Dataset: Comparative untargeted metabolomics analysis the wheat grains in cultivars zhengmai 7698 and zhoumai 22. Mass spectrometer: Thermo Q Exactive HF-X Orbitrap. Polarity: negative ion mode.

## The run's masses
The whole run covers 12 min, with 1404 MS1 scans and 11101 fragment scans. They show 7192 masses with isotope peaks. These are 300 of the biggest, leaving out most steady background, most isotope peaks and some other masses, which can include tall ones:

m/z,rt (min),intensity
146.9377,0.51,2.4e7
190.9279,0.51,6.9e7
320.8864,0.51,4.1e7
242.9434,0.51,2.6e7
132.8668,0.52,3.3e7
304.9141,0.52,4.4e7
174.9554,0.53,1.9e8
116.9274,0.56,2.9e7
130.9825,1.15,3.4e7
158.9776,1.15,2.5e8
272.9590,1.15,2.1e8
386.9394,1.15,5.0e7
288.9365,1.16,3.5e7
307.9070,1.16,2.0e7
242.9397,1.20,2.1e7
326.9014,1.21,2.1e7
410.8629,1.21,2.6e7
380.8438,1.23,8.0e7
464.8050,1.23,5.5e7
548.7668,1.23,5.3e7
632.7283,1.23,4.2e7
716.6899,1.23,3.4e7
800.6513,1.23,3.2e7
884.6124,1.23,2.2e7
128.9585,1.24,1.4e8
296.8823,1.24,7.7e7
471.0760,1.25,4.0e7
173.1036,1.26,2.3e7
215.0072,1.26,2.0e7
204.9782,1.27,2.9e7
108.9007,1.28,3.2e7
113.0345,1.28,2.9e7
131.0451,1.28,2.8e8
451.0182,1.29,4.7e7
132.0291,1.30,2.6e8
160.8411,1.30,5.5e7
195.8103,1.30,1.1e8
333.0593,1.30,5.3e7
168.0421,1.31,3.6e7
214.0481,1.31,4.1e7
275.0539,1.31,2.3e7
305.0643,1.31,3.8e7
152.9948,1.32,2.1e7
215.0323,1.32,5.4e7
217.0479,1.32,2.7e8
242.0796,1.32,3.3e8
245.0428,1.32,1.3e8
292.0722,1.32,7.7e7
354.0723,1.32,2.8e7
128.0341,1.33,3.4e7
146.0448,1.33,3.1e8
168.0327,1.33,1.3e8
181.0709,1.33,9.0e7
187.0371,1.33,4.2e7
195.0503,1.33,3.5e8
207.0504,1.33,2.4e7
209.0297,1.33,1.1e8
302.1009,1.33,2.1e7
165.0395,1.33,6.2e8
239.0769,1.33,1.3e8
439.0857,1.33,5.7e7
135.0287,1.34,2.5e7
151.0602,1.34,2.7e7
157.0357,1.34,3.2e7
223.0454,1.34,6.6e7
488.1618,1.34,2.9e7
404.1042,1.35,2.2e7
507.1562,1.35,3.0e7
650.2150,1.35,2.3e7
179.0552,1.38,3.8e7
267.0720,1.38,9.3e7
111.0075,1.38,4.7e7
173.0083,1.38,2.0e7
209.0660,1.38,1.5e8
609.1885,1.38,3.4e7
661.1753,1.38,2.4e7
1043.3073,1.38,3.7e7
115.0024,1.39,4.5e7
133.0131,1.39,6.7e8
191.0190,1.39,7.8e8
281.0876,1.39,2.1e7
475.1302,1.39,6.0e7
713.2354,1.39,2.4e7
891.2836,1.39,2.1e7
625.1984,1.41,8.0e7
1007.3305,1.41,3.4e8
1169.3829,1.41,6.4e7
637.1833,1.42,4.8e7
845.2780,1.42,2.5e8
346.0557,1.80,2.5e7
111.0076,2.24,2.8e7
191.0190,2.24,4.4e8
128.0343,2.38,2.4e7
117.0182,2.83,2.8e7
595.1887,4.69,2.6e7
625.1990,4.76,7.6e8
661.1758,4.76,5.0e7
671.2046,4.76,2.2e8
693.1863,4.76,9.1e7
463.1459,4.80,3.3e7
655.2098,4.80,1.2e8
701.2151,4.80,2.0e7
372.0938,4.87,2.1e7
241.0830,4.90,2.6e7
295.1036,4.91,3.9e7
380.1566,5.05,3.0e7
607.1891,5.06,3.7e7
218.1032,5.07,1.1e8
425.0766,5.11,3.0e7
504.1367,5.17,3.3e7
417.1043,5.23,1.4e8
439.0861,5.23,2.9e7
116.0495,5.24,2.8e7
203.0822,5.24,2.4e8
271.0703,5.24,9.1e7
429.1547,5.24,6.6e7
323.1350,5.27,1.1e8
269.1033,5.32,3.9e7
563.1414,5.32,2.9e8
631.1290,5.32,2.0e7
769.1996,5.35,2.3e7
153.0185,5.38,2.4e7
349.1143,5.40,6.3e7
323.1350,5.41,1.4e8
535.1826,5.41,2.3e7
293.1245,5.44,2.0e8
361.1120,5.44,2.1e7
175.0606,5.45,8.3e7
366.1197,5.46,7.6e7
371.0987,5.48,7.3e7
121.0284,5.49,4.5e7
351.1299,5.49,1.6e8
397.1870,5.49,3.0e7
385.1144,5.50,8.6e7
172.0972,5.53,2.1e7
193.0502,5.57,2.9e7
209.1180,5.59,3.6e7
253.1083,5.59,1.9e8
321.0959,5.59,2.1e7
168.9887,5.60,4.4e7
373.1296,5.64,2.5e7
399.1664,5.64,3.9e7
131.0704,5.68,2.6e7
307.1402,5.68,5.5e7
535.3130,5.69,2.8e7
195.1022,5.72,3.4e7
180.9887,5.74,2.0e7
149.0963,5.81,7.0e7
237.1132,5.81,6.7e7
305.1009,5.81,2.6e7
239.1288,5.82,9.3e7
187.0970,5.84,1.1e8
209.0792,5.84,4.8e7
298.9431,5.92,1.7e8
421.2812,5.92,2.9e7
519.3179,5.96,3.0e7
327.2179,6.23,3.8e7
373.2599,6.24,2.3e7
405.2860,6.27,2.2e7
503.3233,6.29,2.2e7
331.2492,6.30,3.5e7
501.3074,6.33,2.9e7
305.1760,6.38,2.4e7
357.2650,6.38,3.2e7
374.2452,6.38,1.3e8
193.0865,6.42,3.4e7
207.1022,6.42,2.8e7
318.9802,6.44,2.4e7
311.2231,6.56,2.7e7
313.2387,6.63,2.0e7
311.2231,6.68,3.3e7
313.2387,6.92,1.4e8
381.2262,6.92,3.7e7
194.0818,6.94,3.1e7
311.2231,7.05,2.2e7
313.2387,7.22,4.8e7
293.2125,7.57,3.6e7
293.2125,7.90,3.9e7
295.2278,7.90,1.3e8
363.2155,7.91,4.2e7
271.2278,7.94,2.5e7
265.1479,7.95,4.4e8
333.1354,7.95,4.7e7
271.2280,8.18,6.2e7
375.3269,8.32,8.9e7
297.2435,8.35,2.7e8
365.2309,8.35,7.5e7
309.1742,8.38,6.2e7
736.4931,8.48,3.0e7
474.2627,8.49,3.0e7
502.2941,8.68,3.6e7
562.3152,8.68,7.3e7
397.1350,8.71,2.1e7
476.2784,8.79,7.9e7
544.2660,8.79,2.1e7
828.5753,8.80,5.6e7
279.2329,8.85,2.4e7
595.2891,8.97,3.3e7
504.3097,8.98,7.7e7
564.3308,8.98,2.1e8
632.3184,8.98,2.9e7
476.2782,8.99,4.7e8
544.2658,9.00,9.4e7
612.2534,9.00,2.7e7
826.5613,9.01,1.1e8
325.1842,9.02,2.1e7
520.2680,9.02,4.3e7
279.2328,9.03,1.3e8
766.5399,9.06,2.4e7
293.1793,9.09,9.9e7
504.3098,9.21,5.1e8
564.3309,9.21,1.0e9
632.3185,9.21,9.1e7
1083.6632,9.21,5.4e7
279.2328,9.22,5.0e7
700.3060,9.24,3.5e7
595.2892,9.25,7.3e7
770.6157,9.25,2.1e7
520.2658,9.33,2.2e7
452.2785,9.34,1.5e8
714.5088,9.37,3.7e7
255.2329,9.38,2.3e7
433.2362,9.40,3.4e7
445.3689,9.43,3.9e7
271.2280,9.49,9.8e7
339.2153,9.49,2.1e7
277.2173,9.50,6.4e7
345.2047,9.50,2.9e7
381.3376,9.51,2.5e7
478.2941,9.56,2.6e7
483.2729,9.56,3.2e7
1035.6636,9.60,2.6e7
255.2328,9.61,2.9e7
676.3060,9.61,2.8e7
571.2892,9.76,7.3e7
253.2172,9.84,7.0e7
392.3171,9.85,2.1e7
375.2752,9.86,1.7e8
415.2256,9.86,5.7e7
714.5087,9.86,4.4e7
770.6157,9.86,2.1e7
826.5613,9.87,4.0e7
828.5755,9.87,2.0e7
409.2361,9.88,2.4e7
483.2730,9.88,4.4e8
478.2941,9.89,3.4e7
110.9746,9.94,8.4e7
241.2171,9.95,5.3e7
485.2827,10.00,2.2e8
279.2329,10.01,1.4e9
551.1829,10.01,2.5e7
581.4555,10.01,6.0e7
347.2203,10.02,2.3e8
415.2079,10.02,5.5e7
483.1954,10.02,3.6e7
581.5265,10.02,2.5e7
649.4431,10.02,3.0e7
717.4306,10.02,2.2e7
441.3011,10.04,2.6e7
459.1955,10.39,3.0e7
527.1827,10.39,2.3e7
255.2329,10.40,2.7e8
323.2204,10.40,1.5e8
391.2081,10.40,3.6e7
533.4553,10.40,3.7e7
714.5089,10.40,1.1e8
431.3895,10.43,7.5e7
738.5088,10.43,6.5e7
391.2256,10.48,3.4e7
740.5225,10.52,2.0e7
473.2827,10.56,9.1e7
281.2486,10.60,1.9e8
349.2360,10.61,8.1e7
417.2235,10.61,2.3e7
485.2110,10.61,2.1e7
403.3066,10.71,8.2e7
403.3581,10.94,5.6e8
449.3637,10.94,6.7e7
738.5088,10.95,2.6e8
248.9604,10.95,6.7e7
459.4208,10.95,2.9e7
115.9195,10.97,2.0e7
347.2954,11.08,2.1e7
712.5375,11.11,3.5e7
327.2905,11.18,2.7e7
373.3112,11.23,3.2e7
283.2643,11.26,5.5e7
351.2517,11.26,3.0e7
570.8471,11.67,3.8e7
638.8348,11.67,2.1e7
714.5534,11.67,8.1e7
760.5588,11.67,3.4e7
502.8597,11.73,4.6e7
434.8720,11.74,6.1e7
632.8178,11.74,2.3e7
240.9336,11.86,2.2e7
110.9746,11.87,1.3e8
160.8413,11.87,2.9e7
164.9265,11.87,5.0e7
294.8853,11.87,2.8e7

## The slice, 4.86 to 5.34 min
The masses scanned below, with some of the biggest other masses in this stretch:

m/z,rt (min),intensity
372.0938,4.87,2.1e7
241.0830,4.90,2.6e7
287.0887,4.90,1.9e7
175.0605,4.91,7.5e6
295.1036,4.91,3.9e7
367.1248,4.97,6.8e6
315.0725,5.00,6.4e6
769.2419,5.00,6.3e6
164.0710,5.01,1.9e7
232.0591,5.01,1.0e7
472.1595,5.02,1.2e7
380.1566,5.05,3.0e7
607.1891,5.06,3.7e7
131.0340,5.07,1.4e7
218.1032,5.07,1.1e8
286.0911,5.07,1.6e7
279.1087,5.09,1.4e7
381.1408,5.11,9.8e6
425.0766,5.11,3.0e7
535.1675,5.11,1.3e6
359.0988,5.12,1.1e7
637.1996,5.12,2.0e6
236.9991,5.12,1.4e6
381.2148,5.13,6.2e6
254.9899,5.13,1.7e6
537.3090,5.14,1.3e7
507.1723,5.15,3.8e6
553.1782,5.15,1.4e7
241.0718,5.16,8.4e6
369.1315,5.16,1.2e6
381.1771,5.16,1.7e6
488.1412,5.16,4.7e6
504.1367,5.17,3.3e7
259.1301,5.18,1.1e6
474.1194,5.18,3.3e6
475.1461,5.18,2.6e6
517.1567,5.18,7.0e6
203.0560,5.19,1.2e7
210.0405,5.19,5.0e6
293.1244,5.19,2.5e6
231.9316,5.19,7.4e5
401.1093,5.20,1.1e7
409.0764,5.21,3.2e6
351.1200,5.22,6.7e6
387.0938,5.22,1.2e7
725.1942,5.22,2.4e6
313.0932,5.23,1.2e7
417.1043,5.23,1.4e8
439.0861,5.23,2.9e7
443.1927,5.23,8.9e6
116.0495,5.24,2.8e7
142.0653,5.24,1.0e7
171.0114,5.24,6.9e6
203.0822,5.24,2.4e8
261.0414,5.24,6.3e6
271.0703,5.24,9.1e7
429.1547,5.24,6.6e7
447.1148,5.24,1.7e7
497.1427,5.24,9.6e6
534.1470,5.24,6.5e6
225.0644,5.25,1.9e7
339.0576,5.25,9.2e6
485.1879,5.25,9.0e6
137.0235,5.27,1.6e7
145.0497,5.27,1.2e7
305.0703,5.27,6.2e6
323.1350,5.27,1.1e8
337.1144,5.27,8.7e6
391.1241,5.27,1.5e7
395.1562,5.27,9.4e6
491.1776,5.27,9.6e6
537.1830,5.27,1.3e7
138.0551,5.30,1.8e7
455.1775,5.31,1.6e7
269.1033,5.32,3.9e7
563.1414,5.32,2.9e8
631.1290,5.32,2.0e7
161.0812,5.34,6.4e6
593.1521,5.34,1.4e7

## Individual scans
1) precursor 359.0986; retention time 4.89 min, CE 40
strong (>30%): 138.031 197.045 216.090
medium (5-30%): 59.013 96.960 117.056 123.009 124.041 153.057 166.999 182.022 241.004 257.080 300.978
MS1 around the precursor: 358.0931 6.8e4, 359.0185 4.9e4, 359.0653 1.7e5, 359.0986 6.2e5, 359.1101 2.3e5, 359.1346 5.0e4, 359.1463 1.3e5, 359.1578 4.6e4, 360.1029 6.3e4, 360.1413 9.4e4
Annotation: The ion is C15H19O10-. A better scan would help confirm this. The spectrum may be mixed.

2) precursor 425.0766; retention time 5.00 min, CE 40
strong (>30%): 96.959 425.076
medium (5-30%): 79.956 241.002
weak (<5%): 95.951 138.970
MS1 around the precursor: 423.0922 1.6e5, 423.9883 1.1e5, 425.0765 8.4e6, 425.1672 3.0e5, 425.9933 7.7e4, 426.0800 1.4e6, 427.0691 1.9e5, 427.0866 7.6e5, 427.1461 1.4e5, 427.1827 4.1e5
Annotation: Candidate ion formulas, none certain: C16H17N4O8S- 0.21.

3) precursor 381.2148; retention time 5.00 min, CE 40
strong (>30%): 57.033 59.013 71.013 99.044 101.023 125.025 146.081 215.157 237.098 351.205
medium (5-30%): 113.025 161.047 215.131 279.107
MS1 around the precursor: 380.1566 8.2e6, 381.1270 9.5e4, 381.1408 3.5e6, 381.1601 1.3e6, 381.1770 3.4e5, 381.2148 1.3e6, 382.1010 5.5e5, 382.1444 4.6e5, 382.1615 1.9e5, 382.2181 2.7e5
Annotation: Candidate ion formulas, none certain: C18H29N4O5- 0.28. The spectrum may be mixed.

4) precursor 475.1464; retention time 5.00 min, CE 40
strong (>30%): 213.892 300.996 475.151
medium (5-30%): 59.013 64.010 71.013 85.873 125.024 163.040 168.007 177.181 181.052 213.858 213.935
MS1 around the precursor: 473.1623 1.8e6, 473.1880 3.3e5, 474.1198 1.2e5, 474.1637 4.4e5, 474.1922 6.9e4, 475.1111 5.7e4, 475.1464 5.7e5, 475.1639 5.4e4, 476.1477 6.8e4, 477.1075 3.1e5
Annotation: Not annotated.

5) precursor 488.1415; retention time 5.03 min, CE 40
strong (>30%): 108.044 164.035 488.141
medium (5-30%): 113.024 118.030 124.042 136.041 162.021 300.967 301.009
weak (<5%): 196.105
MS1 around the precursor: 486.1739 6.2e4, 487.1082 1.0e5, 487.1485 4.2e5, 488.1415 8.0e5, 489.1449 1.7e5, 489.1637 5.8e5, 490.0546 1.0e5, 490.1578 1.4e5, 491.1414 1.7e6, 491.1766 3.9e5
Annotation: Mass differences fit C12H20O10 to 164.035.

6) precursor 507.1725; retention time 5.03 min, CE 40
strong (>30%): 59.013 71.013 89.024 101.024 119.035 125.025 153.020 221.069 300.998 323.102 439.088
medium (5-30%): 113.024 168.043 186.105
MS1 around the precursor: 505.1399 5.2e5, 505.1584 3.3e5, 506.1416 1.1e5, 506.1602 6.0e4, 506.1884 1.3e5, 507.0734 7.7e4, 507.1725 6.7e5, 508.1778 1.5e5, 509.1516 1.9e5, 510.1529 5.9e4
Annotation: No annotation.

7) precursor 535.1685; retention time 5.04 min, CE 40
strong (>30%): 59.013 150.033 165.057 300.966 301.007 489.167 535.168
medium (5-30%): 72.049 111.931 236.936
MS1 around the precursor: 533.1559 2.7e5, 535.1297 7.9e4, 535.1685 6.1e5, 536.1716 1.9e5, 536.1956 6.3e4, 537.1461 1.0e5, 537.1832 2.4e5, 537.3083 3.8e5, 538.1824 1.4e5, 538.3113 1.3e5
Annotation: Tentative composition C22H31O15-. A better scan would help confirm this.

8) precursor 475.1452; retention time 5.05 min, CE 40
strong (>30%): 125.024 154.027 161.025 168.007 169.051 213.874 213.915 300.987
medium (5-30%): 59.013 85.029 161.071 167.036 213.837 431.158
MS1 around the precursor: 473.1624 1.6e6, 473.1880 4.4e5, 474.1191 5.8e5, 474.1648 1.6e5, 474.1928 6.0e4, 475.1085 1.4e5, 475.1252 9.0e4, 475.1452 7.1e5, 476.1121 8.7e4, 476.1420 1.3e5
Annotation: No annotation.

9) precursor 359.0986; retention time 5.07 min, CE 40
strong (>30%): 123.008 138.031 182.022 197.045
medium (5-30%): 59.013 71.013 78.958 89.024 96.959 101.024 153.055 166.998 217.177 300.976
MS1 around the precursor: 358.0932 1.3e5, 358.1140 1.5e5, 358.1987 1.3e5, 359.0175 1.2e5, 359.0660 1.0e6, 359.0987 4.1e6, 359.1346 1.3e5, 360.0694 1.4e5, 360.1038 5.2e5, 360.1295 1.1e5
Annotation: The ion is C15H19O10-. Estimated probability 1.00. Likely class: Tannins.
Peaks:
  59.013 C2H3O2-
  71.013 C3H3O2-
  89.024 C3H5O3-
  101.024 C4H5O3-
  138.031 C7H6O3-•
  153.055 C8H9O3-
  182.022 C8H6O5-•

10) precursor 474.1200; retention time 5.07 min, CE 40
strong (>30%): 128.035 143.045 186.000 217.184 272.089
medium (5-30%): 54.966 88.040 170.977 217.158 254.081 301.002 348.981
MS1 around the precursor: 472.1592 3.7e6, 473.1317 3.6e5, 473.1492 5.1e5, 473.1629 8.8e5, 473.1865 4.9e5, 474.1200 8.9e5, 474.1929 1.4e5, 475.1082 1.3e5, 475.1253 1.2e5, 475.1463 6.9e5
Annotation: Tentative composition C18H24N3O10S-. Estimated probability 0.64.
Peaks:
  88.040 C3H6NO2-
  128.035 C5H6NO3-
  143.045 C5H7N2O3-
  217.158 C15H21O-
  254.081 C15H12NO3-
  272.089 C7H18N3O6S-
Ranked candidates for C18H25N3O10S [M-H]-:
  NC(CCC(=O)NC(CSc1cc(CCOO)cc(O)c1O)C(=O)NCC(=O)O)C(=O)O (in silico), p=14%
  not listed, p=86%

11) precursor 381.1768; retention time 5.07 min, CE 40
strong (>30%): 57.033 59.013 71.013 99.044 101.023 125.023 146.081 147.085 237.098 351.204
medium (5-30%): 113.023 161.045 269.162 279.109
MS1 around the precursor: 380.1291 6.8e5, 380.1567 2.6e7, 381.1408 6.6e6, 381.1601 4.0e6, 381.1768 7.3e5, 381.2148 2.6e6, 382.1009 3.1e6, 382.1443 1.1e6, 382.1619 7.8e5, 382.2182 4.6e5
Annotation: The ion is C16H29O10-. Estimated probability 0.91.
Peaks:
  57.033 C3H5O-
  59.013 C2H3O2-
  71.013 C3H3O2-
  99.044 C5H7O2-
  101.023 C4H5O3-
  113.023 C5H5O3-
  125.023 C6H5O3-
  161.045 C6H9O5-

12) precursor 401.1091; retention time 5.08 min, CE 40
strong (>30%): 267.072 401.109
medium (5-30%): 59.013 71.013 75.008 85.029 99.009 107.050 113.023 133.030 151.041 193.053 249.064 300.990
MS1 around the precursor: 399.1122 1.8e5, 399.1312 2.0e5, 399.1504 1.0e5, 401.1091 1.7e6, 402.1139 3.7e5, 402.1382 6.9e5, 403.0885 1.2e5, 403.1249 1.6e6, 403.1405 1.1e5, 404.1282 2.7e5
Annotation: Not annotated.

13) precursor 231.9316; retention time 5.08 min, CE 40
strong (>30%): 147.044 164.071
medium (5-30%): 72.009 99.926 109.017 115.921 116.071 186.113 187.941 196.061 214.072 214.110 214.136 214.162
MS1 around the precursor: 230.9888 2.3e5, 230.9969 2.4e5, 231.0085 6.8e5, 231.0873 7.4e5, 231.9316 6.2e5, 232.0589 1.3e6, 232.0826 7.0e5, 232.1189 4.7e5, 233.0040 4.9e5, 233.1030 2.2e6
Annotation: No confident match or formula. The spectrum may be mixed.

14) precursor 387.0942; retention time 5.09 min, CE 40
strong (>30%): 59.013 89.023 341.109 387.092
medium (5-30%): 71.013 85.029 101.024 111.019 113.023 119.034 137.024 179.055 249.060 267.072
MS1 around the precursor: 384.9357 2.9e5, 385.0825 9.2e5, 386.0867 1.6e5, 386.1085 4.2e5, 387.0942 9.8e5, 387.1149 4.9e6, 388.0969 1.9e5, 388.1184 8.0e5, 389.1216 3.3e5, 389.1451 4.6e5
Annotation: Tentative composition C16H19O11-. Estimated probability 0.64. The spectrum may be mixed.
Peaks:
  59.013 C2H3O2-
  71.013 C3H3O2-
  85.029 C4H5O2-
  89.023 C3H5O3-
  101.024 C4H5O3-
  113.023 C5H5O3-
  119.034 C4H7O4-
  137.024 C7H5O3-
  179.055 C6H11O6-
  249.060 C9H13O8-
  387.092 precursor

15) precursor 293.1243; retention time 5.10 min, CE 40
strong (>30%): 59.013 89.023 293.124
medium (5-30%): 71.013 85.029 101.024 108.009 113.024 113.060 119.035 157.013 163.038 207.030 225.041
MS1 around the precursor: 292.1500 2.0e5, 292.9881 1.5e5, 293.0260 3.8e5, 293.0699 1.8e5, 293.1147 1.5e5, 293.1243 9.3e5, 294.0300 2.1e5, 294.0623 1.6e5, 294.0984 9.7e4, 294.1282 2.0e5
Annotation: Mass differences fit C6H12O6 to 113.060.

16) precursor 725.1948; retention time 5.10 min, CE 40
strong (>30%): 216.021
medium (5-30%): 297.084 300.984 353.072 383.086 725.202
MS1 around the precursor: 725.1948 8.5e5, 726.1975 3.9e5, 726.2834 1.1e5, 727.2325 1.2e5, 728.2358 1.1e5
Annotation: Tentative composition C32H37O19-. A better scan would help confirm this.

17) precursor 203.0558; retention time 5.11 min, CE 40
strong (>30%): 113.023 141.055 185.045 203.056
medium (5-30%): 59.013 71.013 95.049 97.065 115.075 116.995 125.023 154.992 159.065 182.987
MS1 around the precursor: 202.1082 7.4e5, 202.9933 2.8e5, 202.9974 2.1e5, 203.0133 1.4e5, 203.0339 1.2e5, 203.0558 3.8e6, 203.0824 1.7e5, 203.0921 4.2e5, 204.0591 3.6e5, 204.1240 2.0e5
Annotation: The ion is C8H11O6-. Estimated probability 1.00.
Peaks:
  59.013 C2H3O2-
  71.013 C3H3O2-
  95.049 C6H7O-
  97.065 C6H9O-
  113.023 C5H5O3- (C3H6O3 lost)
  115.075 C6H11O2- (C2O4 lost)
  125.023 C6H5O3- (C2H6O3 lost)
  141.055 C7H9O3- (CH2O3 lost)
  159.065 C7H11O4- (CO2 lost)
  185.045 C8H9O5- (H2O lost)
  203.056 precursor

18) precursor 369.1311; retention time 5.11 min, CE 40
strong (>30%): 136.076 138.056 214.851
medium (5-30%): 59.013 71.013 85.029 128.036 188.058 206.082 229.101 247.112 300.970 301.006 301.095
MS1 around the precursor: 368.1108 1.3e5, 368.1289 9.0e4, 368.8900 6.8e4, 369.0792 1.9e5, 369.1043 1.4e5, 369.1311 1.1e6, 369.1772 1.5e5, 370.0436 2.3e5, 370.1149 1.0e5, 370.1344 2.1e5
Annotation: Tentative composition C16H21N2O8-. This ion alone may not settle the call.

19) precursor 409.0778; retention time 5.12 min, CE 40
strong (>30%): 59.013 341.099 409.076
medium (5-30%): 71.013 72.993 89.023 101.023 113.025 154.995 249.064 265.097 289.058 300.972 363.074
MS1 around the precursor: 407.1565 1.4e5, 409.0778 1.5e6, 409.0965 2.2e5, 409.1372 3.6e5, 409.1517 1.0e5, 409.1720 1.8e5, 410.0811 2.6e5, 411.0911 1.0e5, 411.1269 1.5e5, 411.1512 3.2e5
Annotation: Unknown.

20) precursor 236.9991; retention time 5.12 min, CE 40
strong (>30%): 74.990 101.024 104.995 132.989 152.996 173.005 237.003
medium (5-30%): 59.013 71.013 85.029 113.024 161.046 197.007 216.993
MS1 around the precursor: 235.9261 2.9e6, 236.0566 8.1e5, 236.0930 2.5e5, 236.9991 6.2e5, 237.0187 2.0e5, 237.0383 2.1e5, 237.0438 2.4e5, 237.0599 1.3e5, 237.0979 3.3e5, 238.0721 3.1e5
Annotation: Unknown. The spectrum may be mixed.

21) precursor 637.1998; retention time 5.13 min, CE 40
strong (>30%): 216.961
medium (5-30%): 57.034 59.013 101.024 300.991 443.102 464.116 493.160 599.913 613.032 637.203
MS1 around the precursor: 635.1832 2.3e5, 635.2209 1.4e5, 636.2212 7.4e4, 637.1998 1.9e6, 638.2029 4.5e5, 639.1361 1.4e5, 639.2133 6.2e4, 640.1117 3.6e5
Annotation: Candidate ion formulas, none certain: C27H33N4O14- 0.38.

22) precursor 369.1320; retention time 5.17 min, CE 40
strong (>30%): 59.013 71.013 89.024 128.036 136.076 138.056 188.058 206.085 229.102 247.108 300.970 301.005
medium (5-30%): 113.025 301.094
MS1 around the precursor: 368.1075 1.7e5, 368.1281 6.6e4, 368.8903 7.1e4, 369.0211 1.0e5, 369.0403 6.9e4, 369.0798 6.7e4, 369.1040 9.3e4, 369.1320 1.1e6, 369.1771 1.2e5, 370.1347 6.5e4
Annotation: Unknown.

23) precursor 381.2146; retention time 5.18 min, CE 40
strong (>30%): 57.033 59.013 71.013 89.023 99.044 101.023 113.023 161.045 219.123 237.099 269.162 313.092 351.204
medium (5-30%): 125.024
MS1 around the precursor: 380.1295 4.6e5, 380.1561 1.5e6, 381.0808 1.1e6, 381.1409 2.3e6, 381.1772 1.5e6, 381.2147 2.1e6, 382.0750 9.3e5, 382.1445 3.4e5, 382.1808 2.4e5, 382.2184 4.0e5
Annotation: Not annotated. The spectrum may be mixed.

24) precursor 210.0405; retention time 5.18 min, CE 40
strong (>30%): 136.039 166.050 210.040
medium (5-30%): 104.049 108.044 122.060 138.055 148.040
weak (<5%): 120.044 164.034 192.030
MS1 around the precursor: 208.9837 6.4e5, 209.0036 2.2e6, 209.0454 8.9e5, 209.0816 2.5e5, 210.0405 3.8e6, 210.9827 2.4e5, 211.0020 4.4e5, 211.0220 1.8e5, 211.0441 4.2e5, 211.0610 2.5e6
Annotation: The ion is C9H8NO5-. Estimated probability 1.00.
Peaks:
  104.049 C7H6N-
  108.044 C6H6NO-
  120.044 C7H6NO- (C2H2O4 lost)
  122.060 C7H8NO- (C2O4 lost)
  136.039 C7H6NO2- (C2H2O3 lost)
  138.055 C7H8NO2- (C2O3 lost)
  148.040 C8H6NO2- (CH2O3 lost)
  164.034 C8H6NO3- (CH2O2 lost)
  166.050 C8H8NO3- (CO2 lost)
  192.030 C9H6NO4- (H2O lost)
  210.040 precursor

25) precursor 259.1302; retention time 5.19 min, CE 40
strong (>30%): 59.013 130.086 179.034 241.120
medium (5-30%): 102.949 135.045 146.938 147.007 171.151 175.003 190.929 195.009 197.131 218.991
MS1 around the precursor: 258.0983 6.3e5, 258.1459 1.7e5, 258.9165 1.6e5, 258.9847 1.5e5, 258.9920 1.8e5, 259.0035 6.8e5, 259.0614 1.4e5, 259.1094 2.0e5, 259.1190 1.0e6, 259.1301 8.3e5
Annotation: Mass differences fit C5H7NO3 to 130.086. The spectrum may be mixed.

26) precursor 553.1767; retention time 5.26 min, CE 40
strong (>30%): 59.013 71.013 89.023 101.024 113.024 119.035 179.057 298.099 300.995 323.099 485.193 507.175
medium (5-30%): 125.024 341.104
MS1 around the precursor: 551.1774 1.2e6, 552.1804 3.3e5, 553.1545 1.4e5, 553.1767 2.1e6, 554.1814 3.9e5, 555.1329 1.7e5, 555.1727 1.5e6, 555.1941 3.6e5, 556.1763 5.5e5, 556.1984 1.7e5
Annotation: Tentative composition C22H33O16-. A better scan would help confirm this.

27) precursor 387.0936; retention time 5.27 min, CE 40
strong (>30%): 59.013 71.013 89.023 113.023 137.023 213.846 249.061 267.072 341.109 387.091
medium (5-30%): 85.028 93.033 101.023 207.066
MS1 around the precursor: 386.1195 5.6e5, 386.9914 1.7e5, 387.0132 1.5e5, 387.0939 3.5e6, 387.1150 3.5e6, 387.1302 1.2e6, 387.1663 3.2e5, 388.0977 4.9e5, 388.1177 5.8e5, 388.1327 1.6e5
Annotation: Tentative composition C16H19O11-. Estimated probability 0.64. The spectrum may be mixed.
Peaks:
  59.013 C2H3O2-
  71.013 C3H3O2-
  85.028 C4H5O2-
  89.023 C3H5O3-
  93.033 C6H5O-
  101.023 C4H5O3-
  113.023 C5H5O3-
  137.023 C7H5O3-
  387.091 precursor

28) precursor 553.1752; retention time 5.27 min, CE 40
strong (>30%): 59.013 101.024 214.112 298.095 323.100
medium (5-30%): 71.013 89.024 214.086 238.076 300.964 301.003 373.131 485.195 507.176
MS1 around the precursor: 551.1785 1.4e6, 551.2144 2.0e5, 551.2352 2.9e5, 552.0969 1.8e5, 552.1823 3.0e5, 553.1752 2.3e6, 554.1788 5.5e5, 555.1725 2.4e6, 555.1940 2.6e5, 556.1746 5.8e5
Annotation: Tentative composition C22H33O16-. A better scan would help confirm this.

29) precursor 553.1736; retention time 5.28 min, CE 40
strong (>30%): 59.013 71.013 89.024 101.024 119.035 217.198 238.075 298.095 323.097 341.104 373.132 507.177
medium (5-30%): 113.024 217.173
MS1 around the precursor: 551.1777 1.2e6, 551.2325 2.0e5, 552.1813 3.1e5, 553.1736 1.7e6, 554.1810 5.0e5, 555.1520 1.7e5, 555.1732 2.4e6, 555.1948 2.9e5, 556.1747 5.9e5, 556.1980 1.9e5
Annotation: No confident match or formula.

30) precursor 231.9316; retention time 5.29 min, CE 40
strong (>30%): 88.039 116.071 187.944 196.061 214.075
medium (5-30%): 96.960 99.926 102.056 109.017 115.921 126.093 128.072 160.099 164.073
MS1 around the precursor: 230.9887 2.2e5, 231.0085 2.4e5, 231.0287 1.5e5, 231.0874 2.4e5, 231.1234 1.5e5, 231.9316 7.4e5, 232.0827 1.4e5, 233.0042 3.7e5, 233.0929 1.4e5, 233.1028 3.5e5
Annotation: No confident match or formula.

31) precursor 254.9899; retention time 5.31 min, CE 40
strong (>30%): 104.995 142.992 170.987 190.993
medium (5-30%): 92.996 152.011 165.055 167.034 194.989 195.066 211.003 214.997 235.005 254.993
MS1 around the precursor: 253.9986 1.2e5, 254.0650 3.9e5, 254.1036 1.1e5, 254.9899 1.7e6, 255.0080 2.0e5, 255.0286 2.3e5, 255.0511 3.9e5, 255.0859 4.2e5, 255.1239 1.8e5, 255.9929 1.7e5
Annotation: The ion is C6H2F7O3-. Estimated probability 0.97.
Peaks:
  92.996 C3F3-
  104.995 C4F3-
  142.992 C4F5-

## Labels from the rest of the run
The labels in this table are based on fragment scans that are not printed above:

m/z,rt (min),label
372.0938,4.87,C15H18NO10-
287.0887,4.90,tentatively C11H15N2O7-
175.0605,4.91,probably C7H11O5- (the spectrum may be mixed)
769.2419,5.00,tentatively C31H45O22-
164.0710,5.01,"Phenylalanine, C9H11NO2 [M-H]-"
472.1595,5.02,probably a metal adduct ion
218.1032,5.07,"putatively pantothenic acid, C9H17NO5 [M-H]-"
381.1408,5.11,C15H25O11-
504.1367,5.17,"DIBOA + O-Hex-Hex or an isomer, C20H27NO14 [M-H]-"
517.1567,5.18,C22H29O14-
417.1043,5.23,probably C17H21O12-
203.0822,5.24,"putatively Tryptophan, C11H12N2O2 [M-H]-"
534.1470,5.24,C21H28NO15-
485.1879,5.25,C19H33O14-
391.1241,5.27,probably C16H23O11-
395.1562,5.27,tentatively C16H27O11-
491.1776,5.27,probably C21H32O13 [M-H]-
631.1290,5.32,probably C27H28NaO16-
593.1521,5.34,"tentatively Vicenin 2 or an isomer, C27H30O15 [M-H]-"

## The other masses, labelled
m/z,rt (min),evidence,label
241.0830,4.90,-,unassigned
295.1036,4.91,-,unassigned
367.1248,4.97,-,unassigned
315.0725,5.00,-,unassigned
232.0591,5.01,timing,probably [M-H+HCOONa]- of the molecule that gives 164.0710 (Phenylalanine)
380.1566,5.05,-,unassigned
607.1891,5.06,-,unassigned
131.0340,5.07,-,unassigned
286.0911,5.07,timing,probably [M-H+HCOONa]- of the molecule that gives 218.1032 (putatively pantothenic acid)
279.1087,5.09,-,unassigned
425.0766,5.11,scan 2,unassigned
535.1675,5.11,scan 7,tentatively C22H31O15-
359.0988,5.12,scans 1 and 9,probably C15H19O10- (the spectrum may be mixed)
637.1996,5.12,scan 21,unassigned
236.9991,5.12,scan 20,unassigned
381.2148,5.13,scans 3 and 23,unassigned
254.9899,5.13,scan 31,C6H2F7O3-
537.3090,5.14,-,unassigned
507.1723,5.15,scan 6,unassigned
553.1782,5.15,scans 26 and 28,tentatively C22H33O16-
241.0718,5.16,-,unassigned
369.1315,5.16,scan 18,tentatively C16H21N2O8-
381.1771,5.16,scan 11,C16H29O10-
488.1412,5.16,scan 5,unassigned
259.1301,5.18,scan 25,unassigned
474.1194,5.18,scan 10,tentatively C18H24N3O10S-
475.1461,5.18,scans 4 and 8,unassigned
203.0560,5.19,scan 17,C8H11O6-
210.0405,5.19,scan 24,C9H8NO5-
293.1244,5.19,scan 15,unassigned
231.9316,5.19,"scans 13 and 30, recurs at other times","unassigned (perhaps background, or a peak's tail)"
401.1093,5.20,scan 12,unassigned
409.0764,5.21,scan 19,unassigned
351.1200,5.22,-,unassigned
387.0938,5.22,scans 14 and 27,tentatively C16H19O11- (the spectrum may be mixed)
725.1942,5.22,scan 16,tentatively C32H37O19-
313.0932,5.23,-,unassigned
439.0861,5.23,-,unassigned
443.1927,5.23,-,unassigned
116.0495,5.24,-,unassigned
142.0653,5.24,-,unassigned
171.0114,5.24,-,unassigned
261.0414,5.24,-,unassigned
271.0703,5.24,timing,probably [M-H+HCOONa]- of the molecule that gives 203.0822 (putatively Tryptophan)
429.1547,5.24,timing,probably [2M+Na-2H]- of the molecule that gives 203.0822 (putatively Tryptophan)
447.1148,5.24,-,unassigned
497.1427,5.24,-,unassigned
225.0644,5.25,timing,probably [M+Na-2H]- of the molecule that gives 203.0822 (putatively Tryptophan)
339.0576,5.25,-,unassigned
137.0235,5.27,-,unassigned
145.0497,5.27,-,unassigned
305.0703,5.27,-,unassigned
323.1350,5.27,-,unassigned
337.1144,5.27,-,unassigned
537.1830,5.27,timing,probably [M+HCOO]- of the molecule that gives 491.1776 (C21H32O13)
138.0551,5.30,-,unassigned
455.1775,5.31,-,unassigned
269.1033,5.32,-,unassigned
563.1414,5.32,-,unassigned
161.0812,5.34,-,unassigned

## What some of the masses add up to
- At 5.01 min, 2 masses probably come from one molecule, Phenylalanine (C9H11NO2): 164.0710 [M-H]- and 232.0591 [M-H+HCOONa]-.
- At 5.07 min, 2 masses probably come from one molecule, putatively pantothenic acid (C9H17NO5): 218.1032 [M-H]- and 286.0911 [M-H+HCOONa]-.
- At 5.24 min, 4 masses probably come from one molecule, putatively Tryptophan (C11H12N2O2): 203.0822 [M-H]-, 225.0644 [M+Na-2H]-, 271.0703 [M-H+HCOONa]- and 429.1547 [2M+Na-2H]-.
- At 5.27 min, 2 masses probably come from one molecule, C21H32O13: 491.1776 [M-H]- and 537.1830 [M+HCOO]-.